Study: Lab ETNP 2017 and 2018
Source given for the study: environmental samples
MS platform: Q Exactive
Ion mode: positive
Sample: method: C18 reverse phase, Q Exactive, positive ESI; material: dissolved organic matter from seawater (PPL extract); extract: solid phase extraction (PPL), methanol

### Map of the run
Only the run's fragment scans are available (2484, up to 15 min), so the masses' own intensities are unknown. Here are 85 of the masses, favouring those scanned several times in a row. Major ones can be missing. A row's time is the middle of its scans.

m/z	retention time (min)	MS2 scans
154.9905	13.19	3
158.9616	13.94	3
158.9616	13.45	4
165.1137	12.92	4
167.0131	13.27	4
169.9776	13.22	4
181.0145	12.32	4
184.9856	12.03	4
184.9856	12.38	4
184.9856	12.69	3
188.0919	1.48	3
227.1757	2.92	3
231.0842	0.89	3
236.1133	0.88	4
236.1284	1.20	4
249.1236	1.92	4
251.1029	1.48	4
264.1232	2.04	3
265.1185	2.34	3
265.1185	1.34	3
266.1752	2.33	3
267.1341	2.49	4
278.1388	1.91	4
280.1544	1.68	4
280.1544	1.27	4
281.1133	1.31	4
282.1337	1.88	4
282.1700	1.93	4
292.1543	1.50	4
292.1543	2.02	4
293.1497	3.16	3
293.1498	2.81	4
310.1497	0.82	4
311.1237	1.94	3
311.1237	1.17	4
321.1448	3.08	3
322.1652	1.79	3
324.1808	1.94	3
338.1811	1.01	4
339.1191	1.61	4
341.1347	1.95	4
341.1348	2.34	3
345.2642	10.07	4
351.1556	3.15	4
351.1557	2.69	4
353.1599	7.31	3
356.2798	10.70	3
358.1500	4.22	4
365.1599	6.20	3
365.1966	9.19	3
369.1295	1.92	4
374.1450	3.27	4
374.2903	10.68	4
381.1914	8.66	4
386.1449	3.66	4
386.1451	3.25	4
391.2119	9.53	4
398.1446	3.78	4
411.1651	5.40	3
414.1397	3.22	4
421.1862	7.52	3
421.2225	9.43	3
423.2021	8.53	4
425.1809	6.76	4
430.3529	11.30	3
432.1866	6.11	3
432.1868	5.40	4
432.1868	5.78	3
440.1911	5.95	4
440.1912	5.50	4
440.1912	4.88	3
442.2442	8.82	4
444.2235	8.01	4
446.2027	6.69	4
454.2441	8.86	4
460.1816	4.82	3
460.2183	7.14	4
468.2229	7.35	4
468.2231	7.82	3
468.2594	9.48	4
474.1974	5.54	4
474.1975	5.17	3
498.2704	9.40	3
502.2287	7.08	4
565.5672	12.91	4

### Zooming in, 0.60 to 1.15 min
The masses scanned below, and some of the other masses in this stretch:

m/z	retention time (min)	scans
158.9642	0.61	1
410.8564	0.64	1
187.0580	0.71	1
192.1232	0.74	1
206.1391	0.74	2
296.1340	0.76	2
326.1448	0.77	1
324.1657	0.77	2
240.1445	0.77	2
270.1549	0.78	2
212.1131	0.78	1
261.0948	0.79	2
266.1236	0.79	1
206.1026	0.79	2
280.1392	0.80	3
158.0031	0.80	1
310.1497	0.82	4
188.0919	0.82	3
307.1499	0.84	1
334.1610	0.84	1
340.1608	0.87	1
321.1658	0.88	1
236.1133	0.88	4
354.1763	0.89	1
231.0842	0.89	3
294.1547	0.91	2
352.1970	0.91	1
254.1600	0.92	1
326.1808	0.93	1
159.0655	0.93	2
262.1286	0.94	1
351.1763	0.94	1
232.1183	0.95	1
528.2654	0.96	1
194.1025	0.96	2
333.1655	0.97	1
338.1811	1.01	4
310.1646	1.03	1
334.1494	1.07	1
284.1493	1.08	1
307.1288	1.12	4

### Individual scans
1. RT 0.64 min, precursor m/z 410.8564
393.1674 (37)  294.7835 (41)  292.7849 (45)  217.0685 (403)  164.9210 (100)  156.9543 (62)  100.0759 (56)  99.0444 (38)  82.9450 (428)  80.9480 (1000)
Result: Likely inorganic or metal-containing ion.

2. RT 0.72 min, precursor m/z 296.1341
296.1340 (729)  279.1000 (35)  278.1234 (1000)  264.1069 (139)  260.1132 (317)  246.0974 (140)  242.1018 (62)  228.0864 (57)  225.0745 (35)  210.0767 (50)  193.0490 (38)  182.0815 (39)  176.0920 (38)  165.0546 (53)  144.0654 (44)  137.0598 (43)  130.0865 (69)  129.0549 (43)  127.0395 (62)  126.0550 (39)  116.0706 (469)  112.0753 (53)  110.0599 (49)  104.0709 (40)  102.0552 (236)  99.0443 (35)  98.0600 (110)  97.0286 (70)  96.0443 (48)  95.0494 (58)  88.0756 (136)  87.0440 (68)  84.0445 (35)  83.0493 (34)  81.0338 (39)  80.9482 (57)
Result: Ion C11H22NO8+, likely [M+H]+ of C11H21NO8; structure open.
Peak assignments:
  296.1340 C11H22NO8+ precursor
  278.1234 C11H20NO7+ (loss of H2O)
  264.1069 C10H18NO7+ (loss of CH4O)
  260.1132 C11H18NO6+ (loss of 2 H2O)
  246.0974 C10H16NO6+
  242.1018 C11H16NO5+ (loss of 3 H2O)
  228.0864 C10H14NO5+
  210.0767 C10H12NO4+
  165.0546 C9H9O3+
  144.0654 C6H10NO3+
  137.0598 C8H9O2+
  130.0865 C6H12NO2+
  129.0549 C6H9O3+
  127.0395 C6H7O3+
  116.0706 C5H10NO2+
  112.0753 C6H10NO+
  110.0599 C6H8NO+
  102.0552 C4H8NO2+
  98.0600 C5H8NO+
  97.0286 C5H5O2+
  96.0443 C5H6NO+
  95.0494 C6H7O+
  88.0756 C4H10NO+
  87.0440 C4H7O2+

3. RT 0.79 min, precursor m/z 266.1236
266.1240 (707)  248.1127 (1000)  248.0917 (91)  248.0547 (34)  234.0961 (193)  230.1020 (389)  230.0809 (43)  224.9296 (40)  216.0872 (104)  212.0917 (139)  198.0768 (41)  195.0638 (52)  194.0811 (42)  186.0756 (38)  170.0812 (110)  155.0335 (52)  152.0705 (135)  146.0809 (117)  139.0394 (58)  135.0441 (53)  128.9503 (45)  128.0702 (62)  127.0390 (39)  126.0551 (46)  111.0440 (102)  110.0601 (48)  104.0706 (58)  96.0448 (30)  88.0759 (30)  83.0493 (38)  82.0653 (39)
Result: Ion C10H20NO7+, likely [M+H]+ of C10H19NO7; structure open.
Peak assignments:
  266.1240 C10H20NO7+ precursor
  248.1127 C10H18NO6+ (loss of H2O)
  234.0961 C9H16NO6+ (loss of CH4O)
  230.1020 C10H16NO5+ (loss of 2 H2O)
  216.0872 C9H14NO5+
  212.0917 C10H14NO4+ (loss of 3 H2O)
  198.0768 C9H12NO4+
  194.0811 C10H12NO3+
  170.0812 C8H12NO3+
  155.0335 C7H7O4+
  152.0705 C8H10NO2+
  146.0809 C6H12NO3+
  139.0394 C7H7O3+
  135.0441 C8H7O2+
  128.0702 C6H10NO2+
  126.0551 C6H8NO2+
  111.0440 C6H7O2+
  110.0601 C6H8NO+
  104.0706 C4H10NO2+

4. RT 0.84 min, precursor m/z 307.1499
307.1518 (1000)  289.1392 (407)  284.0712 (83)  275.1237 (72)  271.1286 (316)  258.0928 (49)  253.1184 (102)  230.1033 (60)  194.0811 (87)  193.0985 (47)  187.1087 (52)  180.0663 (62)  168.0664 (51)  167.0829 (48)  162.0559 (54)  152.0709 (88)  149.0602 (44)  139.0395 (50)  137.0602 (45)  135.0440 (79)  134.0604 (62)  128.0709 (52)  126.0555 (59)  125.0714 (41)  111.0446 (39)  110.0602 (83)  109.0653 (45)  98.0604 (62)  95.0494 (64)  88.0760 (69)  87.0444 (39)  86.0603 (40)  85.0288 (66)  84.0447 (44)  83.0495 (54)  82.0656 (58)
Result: Ion C12H23N2O7+, likely [M+H]+ of C12H22N2O7; structure open.
Peak assignments:
  307.1518 C12H23N2O7+ precursor
  289.1392 C12H21N2O6+ (loss of H2O)
  275.1237 C11H19N2O6+ (loss of CH4O)
  271.1286 C12H19N2O5+ (loss of 2 H2O)
  253.1184 C12H17N2O4+ (loss of 3 H2O)
  230.1033 C10H16NO5+ (loss of C2H7NO2)
  194.0811 C10H12NO3+
  187.1087 C8H15N2O3+
  180.0663 C9H10NO3+
  168.0664 C8H10NO3+
  162.0559 C9H8NO2+
  152.0709 C8H10NO2+
  149.0602 C9H9O2+
  139.0395 C7H7O3+
  137.0602 C8H9O2+
  135.0440 C8H7O2+
  134.0604 C8H8NO+
  128.0709 C6H10NO2+
  126.0555 C6H8NO2+
  125.0714 C6H9N2O+
  111.0446 C6H7O2+
  110.0602 C6H8NO+
  109.0653 C7H9O+
  98.0604 C5H8NO+
  95.0494 C6H7O+
  88.0760 C4H10NO+
  87.0444 C4H7O2+
  86.0603 C4H8NO+
  85.0288 C4H5O2+
  84.0447 C4H6NO+
  83.0495 C5H7O+
  82.0656 C5H8N+

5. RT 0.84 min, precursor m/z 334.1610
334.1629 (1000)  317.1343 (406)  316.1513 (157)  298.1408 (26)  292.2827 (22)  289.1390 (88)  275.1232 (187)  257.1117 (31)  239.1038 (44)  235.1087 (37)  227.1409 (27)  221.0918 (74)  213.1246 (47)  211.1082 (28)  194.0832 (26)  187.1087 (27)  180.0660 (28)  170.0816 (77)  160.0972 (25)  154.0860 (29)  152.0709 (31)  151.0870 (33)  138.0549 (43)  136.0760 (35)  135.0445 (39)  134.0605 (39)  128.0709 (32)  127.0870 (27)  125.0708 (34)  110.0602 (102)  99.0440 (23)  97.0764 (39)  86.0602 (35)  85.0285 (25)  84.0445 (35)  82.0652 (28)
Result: Ion C13H24N3O7+, likely [M+H]+ of C13H23N3O7; structure open.
Peak assignments:
  334.1629 C13H24N3O7+ precursor
  317.1343 C13H21N2O7+ (loss of NH3)
  316.1513 C13H22N3O6+ (loss of H2O)
  298.1408 C13H20N3O5+ (loss of 2 H2O)
  289.1390 C12H21N2O6+ (loss of CH3NO)
  275.1232 C11H19N2O6+ (loss of C2H5NO)
  239.1038 C11H15N2O4+
  235.1087 C12H15N2O3+
  221.0918 C11H13N2O3+
  211.1082 C10H15N2O3+
  187.1087 C8H15N2O3+
  180.0660 C9H10NO3+
  170.0816 C8H12NO3+
  160.0972 C7H14NO3+
  154.0860 C8H12NO2+
  152.0709 C8H10NO2+
  151.0870 C8H11N2O+
  138.0549 C7H8NO2+
  136.0760 C8H10NO+
  135.0445 C8H7O2+
  134.0605 C8H8NO+
  128.0709 C6H10NO2+
  127.0870 C6H11N2O+
  125.0708 C6H9N2O+
  110.0602 C6H8NO+
  99.0440 C5H7O2+
  97.0764 C5H9N2+
  86.0602 C4H8NO+
  85.0285 C4H5O2+
  84.0445 C4H6NO+
  82.0652 C5H8N+

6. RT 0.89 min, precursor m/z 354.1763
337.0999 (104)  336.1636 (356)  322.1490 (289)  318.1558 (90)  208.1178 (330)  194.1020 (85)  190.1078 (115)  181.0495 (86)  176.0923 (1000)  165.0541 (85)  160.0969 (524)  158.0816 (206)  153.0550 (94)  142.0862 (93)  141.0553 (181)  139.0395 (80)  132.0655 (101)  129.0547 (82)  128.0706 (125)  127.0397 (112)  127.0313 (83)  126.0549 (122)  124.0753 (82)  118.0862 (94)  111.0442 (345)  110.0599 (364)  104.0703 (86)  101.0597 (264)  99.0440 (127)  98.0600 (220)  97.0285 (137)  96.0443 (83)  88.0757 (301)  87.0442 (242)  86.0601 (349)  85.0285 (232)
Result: Composition C14H28NO9+; not identified further. Class: Organooxygen compounds.
Peak assignments:
  336.1636 C14H26NO8+ (loss of H2O)
  322.1490 C13H24NO8+ (loss of CH4O)
  318.1558 C14H24NO7+ (loss of 2 H2O)
  208.1178 C8H18NO5+
  194.1020 C7H16NO5+
  190.1078 C8H16NO4+
  181.0495 C9H9O4+
  176.0923 C7H14NO4+
  165.0541 C9H9O3+
  160.0969 C7H14NO3+
  158.0816 C7H12NO3+
  153.0550 C8H9O3+
  142.0862 C7H12NO2+
  141.0553 C7H9O3+
  139.0395 C7H7O3+
  132.0655 C5H10NO3+
  129.0547 C6H9O3+
  128.0706 C6H10NO2+
  127.0397 C6H7O3+
  126.0549 C6H8NO2+
  124.0753 C7H10NO+
  118.0862 C5H12NO2+
  111.0442 C6H7O2+
  110.0599 C6H8NO+
  104.0703 C4H10NO2+
  101.0597 C5H9O2+
  99.0440 C5H7O2+
  98.0600 C5H8NO+
  97.0285 C5H5O2+
  96.0443 C5H6NO+
  88.0757 C4H10NO+
  87.0442 C4H7O2+
  86.0601 C4H8NO+
  85.0285 C4H5O2+

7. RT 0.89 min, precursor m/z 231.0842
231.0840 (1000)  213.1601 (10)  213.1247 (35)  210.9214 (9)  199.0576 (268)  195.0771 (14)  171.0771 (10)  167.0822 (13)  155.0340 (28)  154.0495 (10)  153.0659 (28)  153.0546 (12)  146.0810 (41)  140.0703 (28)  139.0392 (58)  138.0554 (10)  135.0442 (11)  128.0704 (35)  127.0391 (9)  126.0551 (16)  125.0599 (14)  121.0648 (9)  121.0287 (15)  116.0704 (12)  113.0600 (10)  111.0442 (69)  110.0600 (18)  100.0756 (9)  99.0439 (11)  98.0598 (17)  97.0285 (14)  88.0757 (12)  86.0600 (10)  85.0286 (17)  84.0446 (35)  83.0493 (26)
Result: Ion C8H16NaO6+, likely [M+Na]+ of C8H16O6; structure open.
Peak assignments:
  231.0840 C8H16NaO6+ precursor
  199.0576 C7H12NaO5+ (loss of CH4O)
  153.0546 C8H9O3+
  139.0392 C7H7O3+
  135.0442 C8H7O2+
  125.0599 C7H9O2+
  121.0287 C7H5O2+
  111.0442 C6H7O2+
  99.0439 C5H7O2+
  97.0285 C5H5O2+
  85.0286 C4H5O2+
  83.0493 C5H7O+

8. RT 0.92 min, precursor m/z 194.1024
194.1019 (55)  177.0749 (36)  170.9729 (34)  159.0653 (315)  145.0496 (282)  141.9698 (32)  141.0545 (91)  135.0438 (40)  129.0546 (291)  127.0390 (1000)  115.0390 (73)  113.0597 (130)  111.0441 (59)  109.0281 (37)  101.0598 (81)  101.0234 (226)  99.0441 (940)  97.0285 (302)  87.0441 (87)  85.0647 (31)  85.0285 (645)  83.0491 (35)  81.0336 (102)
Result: Ion C7H16NO5+, likely [M+NH4]+ of C7H12O5; structure open.
Peak assignments:
  194.1019 C7H16NO5+ precursor
  159.0653 C7H11O4+ (loss of H2O + NH3)
  145.0496 C6H9O4+
  141.0545 C7H9O3+ (loss of 2 H2O + NH3)
  129.0546 C6H9O3+
  127.0390 C6H7O3+
  115.0390 C5H7O3+
  113.0597 C6H9O2+
  111.0441 C6H7O2+
  101.0598 C5H9O2+ (loss of C2H7NO3)
  101.0234 C4H5O3+
  99.0441 C5H7O2+
  97.0285 C5H5O2+
  87.0441 C4H7O2+
  85.0285 C4H5O2+
  81.0336 C5H5O+

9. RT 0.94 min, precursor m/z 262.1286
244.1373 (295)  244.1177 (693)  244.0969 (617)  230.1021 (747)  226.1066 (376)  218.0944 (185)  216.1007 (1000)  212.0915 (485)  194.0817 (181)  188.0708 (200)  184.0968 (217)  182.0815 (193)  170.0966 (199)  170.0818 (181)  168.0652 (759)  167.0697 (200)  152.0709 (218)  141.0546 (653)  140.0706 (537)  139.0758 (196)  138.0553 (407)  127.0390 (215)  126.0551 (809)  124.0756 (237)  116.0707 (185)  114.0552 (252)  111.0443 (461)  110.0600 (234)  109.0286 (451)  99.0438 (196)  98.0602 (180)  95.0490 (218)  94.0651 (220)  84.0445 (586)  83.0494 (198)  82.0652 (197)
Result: Ion C11H20NO6+, likely [M+H]+ of C11H19NO6; structure open. This scan alone may not settle the call.
Peak assignments:
  244.1177 C11H18NO5+ (loss of H2O)
  230.1021 C10H16NO5+ (loss of CH4O)
  226.1066 C11H16NO4+ (loss of 2 H2O)
  212.0915 C10H14NO4+
  194.0817 C10H12NO3+
  184.0968 C9H14NO3+ (loss of C2H6O3)
  182.0815 C9H12NO3+
  170.0818 C8H12NO3+ (loss of C3H8O3)
  168.0652 C8H10NO3+
  167.0697 C9H11O3+
  152.0709 C8H10NO2+
  141.0546 C7H9O3+
  140.0706 C7H10NO2+
  139.0758 C8H11O2+
  138.0553 C7H8NO2+
  127.0390 C6H7O3+
  126.0551 C6H8NO2+
  124.0756 C7H10NO+
  116.0707 C5H10NO2+
  114.0552 C5H8NO2+
  111.0443 C6H7O2+
  110.0600 C6H8NO+
  109.0286 C6H5O2+
  99.0438 C5H7O2+
  98.0602 C5H8NO+
  95.0490 C6H7O+
  94.0651 C6H8N+
  84.0445 C4H6NO+
  83.0494 C5H7O+
  82.0652 C5H8N+

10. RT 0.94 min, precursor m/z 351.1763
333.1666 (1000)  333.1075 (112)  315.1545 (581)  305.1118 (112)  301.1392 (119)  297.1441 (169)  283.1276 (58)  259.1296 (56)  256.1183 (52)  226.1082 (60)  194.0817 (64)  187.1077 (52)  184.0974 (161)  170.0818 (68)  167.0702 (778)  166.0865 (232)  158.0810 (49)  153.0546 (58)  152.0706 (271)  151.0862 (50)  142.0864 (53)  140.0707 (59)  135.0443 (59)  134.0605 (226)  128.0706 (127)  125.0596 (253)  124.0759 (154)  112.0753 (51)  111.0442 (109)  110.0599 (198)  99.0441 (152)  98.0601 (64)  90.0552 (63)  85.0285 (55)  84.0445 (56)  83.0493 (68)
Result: Ion formula probably C14H27N2O8+. This scan alone may not settle the call.
Peak assignments:
  333.1666 C14H25N2O7+ (loss of H2O)
  315.1545 C14H23N2O6+ (loss of 2 H2O)
  305.1118 C12H19NO8+•
  301.1392 C13H21N2O6+
  297.1441 C14H21N2O5+ (loss of 3 H2O)
  283.1276 C13H19N2O5+
  259.1296 C11H19N2O5+ (loss of C3H8O3)
  256.1183 C12H18NO5+
  226.1082 C11H16NO4+
  187.1077 C8H15N2O3+
  184.0974 C9H14NO3+
  170.0818 C8H12NO3+
  167.0702 C9H11O3+
  166.0865 C9H12NO2+
  158.0810 C7H12NO3+
  153.0546 C8H9O3+
  152.0706 C8H10NO2+
  151.0862 C8H11N2O+
  142.0864 C7H12NO2+
  140.0707 C7H10NO2+
  135.0443 C8H7O2+
  134.0605 C8H8NO+
  128.0706 C6H10NO2+
  125.0596 C7H9O2+
  124.0759 C7H10NO+
  112.0753 C6H10NO+
  111.0442 C6H7O2+
  110.0599 C6H8NO+
  99.0441 C5H7O2+
  98.0601 C5H8NO+
  90.0552 C3H8NO2+
  85.0285 C4H5O2+
  84.0445 C4H6NO+
  83.0493 C5H7O+

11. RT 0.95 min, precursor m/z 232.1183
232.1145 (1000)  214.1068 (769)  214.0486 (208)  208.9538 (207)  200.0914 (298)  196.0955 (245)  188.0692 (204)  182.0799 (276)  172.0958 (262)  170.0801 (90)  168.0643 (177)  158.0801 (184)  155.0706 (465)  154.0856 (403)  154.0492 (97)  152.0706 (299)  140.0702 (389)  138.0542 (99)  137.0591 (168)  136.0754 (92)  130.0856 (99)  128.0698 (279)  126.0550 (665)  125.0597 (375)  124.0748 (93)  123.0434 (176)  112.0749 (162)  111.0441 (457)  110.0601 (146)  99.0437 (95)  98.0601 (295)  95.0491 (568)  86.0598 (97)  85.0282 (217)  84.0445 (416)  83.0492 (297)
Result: Composition C10H18NO5+; not identified further.
Peak assignments:
  214.1068 C10H16NO4+ (loss of H2O)
  200.0914 C9H14NO4+ (loss of CH4O)
  155.0706 C8H11O3+ (loss of C2H7NO2)
  154.0856 C8H12NO2+ (loss of C2H6O3)
  154.0492 C7H8NO3+
  152.0706 C8H10NO2+
  140.0702 C7H10NO2+ (loss of C3H8O3)
  138.0542 C7H8NO2+
  137.0591 C8H9O2+
  136.0754 C8H10NO+
  130.0856 C6H12NO2+
  128.0698 C6H10NO2+
  126.0550 C6H8NO2+
  125.0597 C7H9O2+
  124.0748 C7H10NO+
  123.0434 C7H7O2+
  112.0749 C6H10NO+
  111.0441 C6H7O2+
  110.0601 C6H8NO+
  99.0437 C5H7O2+
  98.0601 C5H8NO+
  95.0491 C6H7O+
  86.0598 C4H8NO+
  85.0282 C4H5O2+
  84.0445 C4H6NO+
  83.0492 C5H7O+

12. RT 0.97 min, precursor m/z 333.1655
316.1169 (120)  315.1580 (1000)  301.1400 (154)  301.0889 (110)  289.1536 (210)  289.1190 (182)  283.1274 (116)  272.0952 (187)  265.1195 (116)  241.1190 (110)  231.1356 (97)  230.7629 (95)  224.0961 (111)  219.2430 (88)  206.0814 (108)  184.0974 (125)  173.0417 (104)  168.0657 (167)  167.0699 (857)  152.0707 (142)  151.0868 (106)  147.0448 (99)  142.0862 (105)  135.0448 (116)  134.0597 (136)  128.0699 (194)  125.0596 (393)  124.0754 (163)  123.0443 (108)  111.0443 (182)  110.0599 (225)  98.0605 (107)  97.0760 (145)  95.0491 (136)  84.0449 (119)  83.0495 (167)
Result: Ion formula probably C14H25N2O7+. Another ion of the same compound would help confirm this.
Peak assignments:
  301.1400 C13H21N2O6+ (loss of CH4O)
  265.1195 C13H17N2O4+
  241.1190 C11H17N2O4+ (loss of C3H8O3)
  206.0814 C11H12NO3+
  184.0974 C9H14NO3+
  168.0657 C8H10NO3+
  167.0699 C9H11O3+
  152.0707 C8H10NO2+
  151.0868 C8H11N2O+
  147.0448 C9H7O2+
  142.0862 C7H12NO2+
  135.0448 C8H7O2+
  134.0597 C8H8NO+
  128.0699 C6H10NO2+
  125.0596 C7H9O2+
  124.0754 C7H10NO+
  123.0443 C7H7O2+
  111.0443 C6H7O2+
  110.0599 C6H8NO+
  98.0605 C5H8NO+
  97.0760 C5H9N2+
  95.0491 C6H7O+
  84.0449 C4H6NO+
  83.0495 C5H7O+

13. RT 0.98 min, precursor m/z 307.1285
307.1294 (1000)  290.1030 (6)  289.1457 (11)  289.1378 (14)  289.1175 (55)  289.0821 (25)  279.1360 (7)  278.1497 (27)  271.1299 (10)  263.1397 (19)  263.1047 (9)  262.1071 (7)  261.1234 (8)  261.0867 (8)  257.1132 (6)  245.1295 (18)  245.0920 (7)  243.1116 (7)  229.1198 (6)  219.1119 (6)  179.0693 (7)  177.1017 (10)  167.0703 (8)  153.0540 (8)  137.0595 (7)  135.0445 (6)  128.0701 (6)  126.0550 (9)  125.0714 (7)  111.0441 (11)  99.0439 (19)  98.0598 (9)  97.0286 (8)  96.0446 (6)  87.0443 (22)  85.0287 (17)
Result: Ion formula probably C15H19N2O5+.
Peak assignments:
  307.1294 C15H19N2O5+ precursor
  290.1030 C15H16NO5+ (loss of NH3)
  289.1175 C15H17N2O4+ (loss of H2O)
  263.1397 C14H19N2O3+ (loss of CO2)
  262.1071 C14H16NO4+ (loss of CH3NO)
  261.1234 C14H17N2O3+ (loss of CH2O2)
  261.0867 C13H13N2O4+ (loss of C2H6O)
  257.1132 C11H17N2O5+ (loss of C4H2)
  245.1295 C14H17N2O2+ (loss of CH2O3)
  245.0920 C13H13N2O3+ (loss of C2H6O2)
  219.1119 C12H15N2O2+ (loss of C3H4O3)
  177.1017 C10H13N2O+
  167.0703 C9H11O3+
  153.0540 C8H9O3+
  137.0595 C8H9O2+
  135.0445 C8H7O2+
  128.0701 C6H10NO2+
  126.0550 C6H8NO2+
  125.0714 C6H9N2O+
  111.0441 C6H7O2+
  99.0439 C5H7O2+
  98.0598 C5H8NO+
  97.0286 C5H5O2+
  96.0446 C5H6NO+
  87.0443 C4H7O2+
  85.0287 C4H5O2+

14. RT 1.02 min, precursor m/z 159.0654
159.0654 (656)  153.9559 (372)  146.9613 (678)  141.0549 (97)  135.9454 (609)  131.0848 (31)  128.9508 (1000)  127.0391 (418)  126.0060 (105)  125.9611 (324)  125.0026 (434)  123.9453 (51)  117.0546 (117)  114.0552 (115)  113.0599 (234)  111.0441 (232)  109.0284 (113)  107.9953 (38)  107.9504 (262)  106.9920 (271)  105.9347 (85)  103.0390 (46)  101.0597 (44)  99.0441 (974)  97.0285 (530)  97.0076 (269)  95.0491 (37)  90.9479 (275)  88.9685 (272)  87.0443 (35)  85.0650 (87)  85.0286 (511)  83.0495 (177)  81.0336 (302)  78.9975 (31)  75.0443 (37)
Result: Comes out with scan 8, and together they fit one molecule, C7H12O5, as [M+NH4]+ there and [M+H-H2O]+ here. The ion is then C7H11O4+.

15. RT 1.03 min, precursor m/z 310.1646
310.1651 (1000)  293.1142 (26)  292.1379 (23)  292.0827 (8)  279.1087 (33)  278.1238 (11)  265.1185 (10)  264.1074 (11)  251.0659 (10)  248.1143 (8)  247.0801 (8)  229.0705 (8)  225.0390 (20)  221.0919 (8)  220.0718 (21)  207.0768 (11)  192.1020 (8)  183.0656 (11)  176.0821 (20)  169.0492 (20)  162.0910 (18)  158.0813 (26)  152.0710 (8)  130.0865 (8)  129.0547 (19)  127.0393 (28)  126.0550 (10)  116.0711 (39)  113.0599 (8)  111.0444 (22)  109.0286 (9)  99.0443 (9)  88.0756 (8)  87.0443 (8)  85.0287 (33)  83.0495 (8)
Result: Ion formula probably C16H24NO5+.
Peak assignments:
  310.1651 C16H24NO5+ precursor
  192.1020 C11H14NO2+
  183.0656 C9H11O4+
  169.0492 C8H9O4+
  162.0910 C10H12NO+
  158.0813 C7H12NO3+
  152.0710 C8H10NO2+
  130.0865 C6H12NO2+
  129.0547 C6H9O3+
  127.0393 C6H7O3+
  126.0550 C6H8NO2+
  116.0711 C5H10NO2+
  113.0599 C6H9O2+
  111.0444 C6H7O2+
  109.0286 C6H5O2+
  99.0443 C5H7O2+
  88.0756 C4H10NO+
  87.0443 C4H7O2+
  85.0287 C4H5O2+
  83.0495 C5H7O+

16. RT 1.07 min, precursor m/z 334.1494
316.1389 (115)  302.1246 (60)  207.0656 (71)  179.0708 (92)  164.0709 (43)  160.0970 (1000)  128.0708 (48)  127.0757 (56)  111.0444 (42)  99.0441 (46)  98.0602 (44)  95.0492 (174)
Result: Ion formula probably C14H24NO8+.
Peak assignments:
  316.1389 C14H22NO7+ (loss of H2O)
  302.1246 C13H20NO7+ (loss of CH4O)
  207.0656 C11H11O4+
  179.0708 C10H11O3+
  164.0709 C9H10NO2+
  160.0970 C7H14NO3+
  128.0708 C6H10NO2+
  127.0757 C7H11O2+
  111.0444 C6H7O2+
  99.0441 C5H7O2+
  98.0602 C5H8NO+
  95.0492 C6H7O+

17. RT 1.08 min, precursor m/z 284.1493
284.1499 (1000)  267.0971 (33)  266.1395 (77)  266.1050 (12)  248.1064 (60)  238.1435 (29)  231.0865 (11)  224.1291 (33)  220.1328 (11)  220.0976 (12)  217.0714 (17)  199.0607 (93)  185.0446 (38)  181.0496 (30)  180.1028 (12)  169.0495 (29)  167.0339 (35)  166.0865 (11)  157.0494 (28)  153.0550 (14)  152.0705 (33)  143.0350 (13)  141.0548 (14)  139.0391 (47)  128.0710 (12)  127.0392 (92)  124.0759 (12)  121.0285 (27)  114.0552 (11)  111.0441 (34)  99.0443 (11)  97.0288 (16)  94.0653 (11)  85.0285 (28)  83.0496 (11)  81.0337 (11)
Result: Composition C14H22NO5+; not identified further.
Peak assignments:
  284.1499 C14H22NO5+ precursor
  266.1395 C14H20NO4+ (loss of H2O)
  238.1435 C13H20NO3+ (loss of CH2O2)
  224.1291 C12H18NO3+ (loss of C2H4O2)
  220.1328 C13H18NO2+ (loss of CH2O2 + H2O)
  220.0976 C12H14NO3+
  199.0607 C9H11O5+ (loss of C5H11N)
  185.0446 C8H9O5+ (loss of C6H13N)
  181.0496 C9H9O4+
  180.1028 C10H14NO2+
  169.0495 C8H9O4+
  167.0339 C8H7O4+
  166.0865 C9H12NO2+
  157.0494 C7H9O4+
  153.0550 C8H9O3+
  152.0705 C8H10NO2+
  141.0548 C7H9O3+
  139.0391 C7H7O3+
  128.0710 C6H10NO2+
  127.0392 C6H7O3+
  124.0759 C7H10NO+
  121.0285 C7H5O2+
  114.0552 C5H8NO2+
  111.0441 C6H7O2+
  99.0443 C5H7O2+
  97.0288 C5H5O2+
  94.0653 C6H8N+
  85.0285 C4H5O2+
  83.0496 C5H7O+
  81.0337 C5H5O+

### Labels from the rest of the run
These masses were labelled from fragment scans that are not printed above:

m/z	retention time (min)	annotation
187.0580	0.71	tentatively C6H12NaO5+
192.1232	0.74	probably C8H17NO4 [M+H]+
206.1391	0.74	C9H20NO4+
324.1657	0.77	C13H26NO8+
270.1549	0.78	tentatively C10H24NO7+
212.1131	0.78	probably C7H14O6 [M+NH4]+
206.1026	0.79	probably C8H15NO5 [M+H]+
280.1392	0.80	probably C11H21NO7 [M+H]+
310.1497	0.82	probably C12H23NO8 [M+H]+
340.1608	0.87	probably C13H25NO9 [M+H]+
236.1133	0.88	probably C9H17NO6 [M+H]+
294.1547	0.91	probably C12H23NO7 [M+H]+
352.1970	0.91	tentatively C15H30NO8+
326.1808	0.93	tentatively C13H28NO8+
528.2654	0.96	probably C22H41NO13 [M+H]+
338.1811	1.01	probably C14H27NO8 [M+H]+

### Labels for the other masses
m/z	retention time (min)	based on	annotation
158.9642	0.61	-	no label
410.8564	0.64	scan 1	probably an inorganic or metal-containing ion
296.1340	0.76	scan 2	probably C11H21NO8 [M+H]+
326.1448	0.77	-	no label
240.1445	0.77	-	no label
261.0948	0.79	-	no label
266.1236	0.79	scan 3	probably C10H19NO7 [M+H]+
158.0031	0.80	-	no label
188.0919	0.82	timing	probably [M+H-H2O]+ of the molecule that gives 206.1026 (C8H15NO5)
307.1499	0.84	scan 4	probably C12H22N2O7 [M+H]+
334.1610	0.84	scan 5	probably C13H23N3O7 [M+H]+
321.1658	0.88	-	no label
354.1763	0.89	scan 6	C14H28NO9+
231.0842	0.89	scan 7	probably C8H16O6 [M+Na]+
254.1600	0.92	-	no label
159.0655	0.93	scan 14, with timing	probably [M+H-H2O]+ of the molecule that gives 194.1025 (C7H12O5)
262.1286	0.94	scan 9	probably C11H19NO6 [M+H]+
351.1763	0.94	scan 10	tentatively C14H27N2O8+
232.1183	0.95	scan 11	C10H18NO5+
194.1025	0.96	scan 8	probably C7H12O5 [M+NH4]+
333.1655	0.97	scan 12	tentatively C14H25N2O7+
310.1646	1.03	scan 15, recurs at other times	tentatively C16H24NO5+ (perhaps background, or a peak's tail)
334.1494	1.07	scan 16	tentatively C14H24NO8+
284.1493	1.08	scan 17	C14H22NO5+
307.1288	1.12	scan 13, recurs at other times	tentatively C15H19N2O5+ (perhaps background, or a peak's tail)

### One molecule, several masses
- At 0.79 min, 2 masses probably come from one molecule, C8H15NO5: 206.1026 [M+H]+ and 188.0919 [M+H-H2O]+.
- At 0.96 min, 2 masses probably come from one molecule, C7H12O5: 194.1025 [M+NH4]+ and 159.0655 [M+H-H2O]+.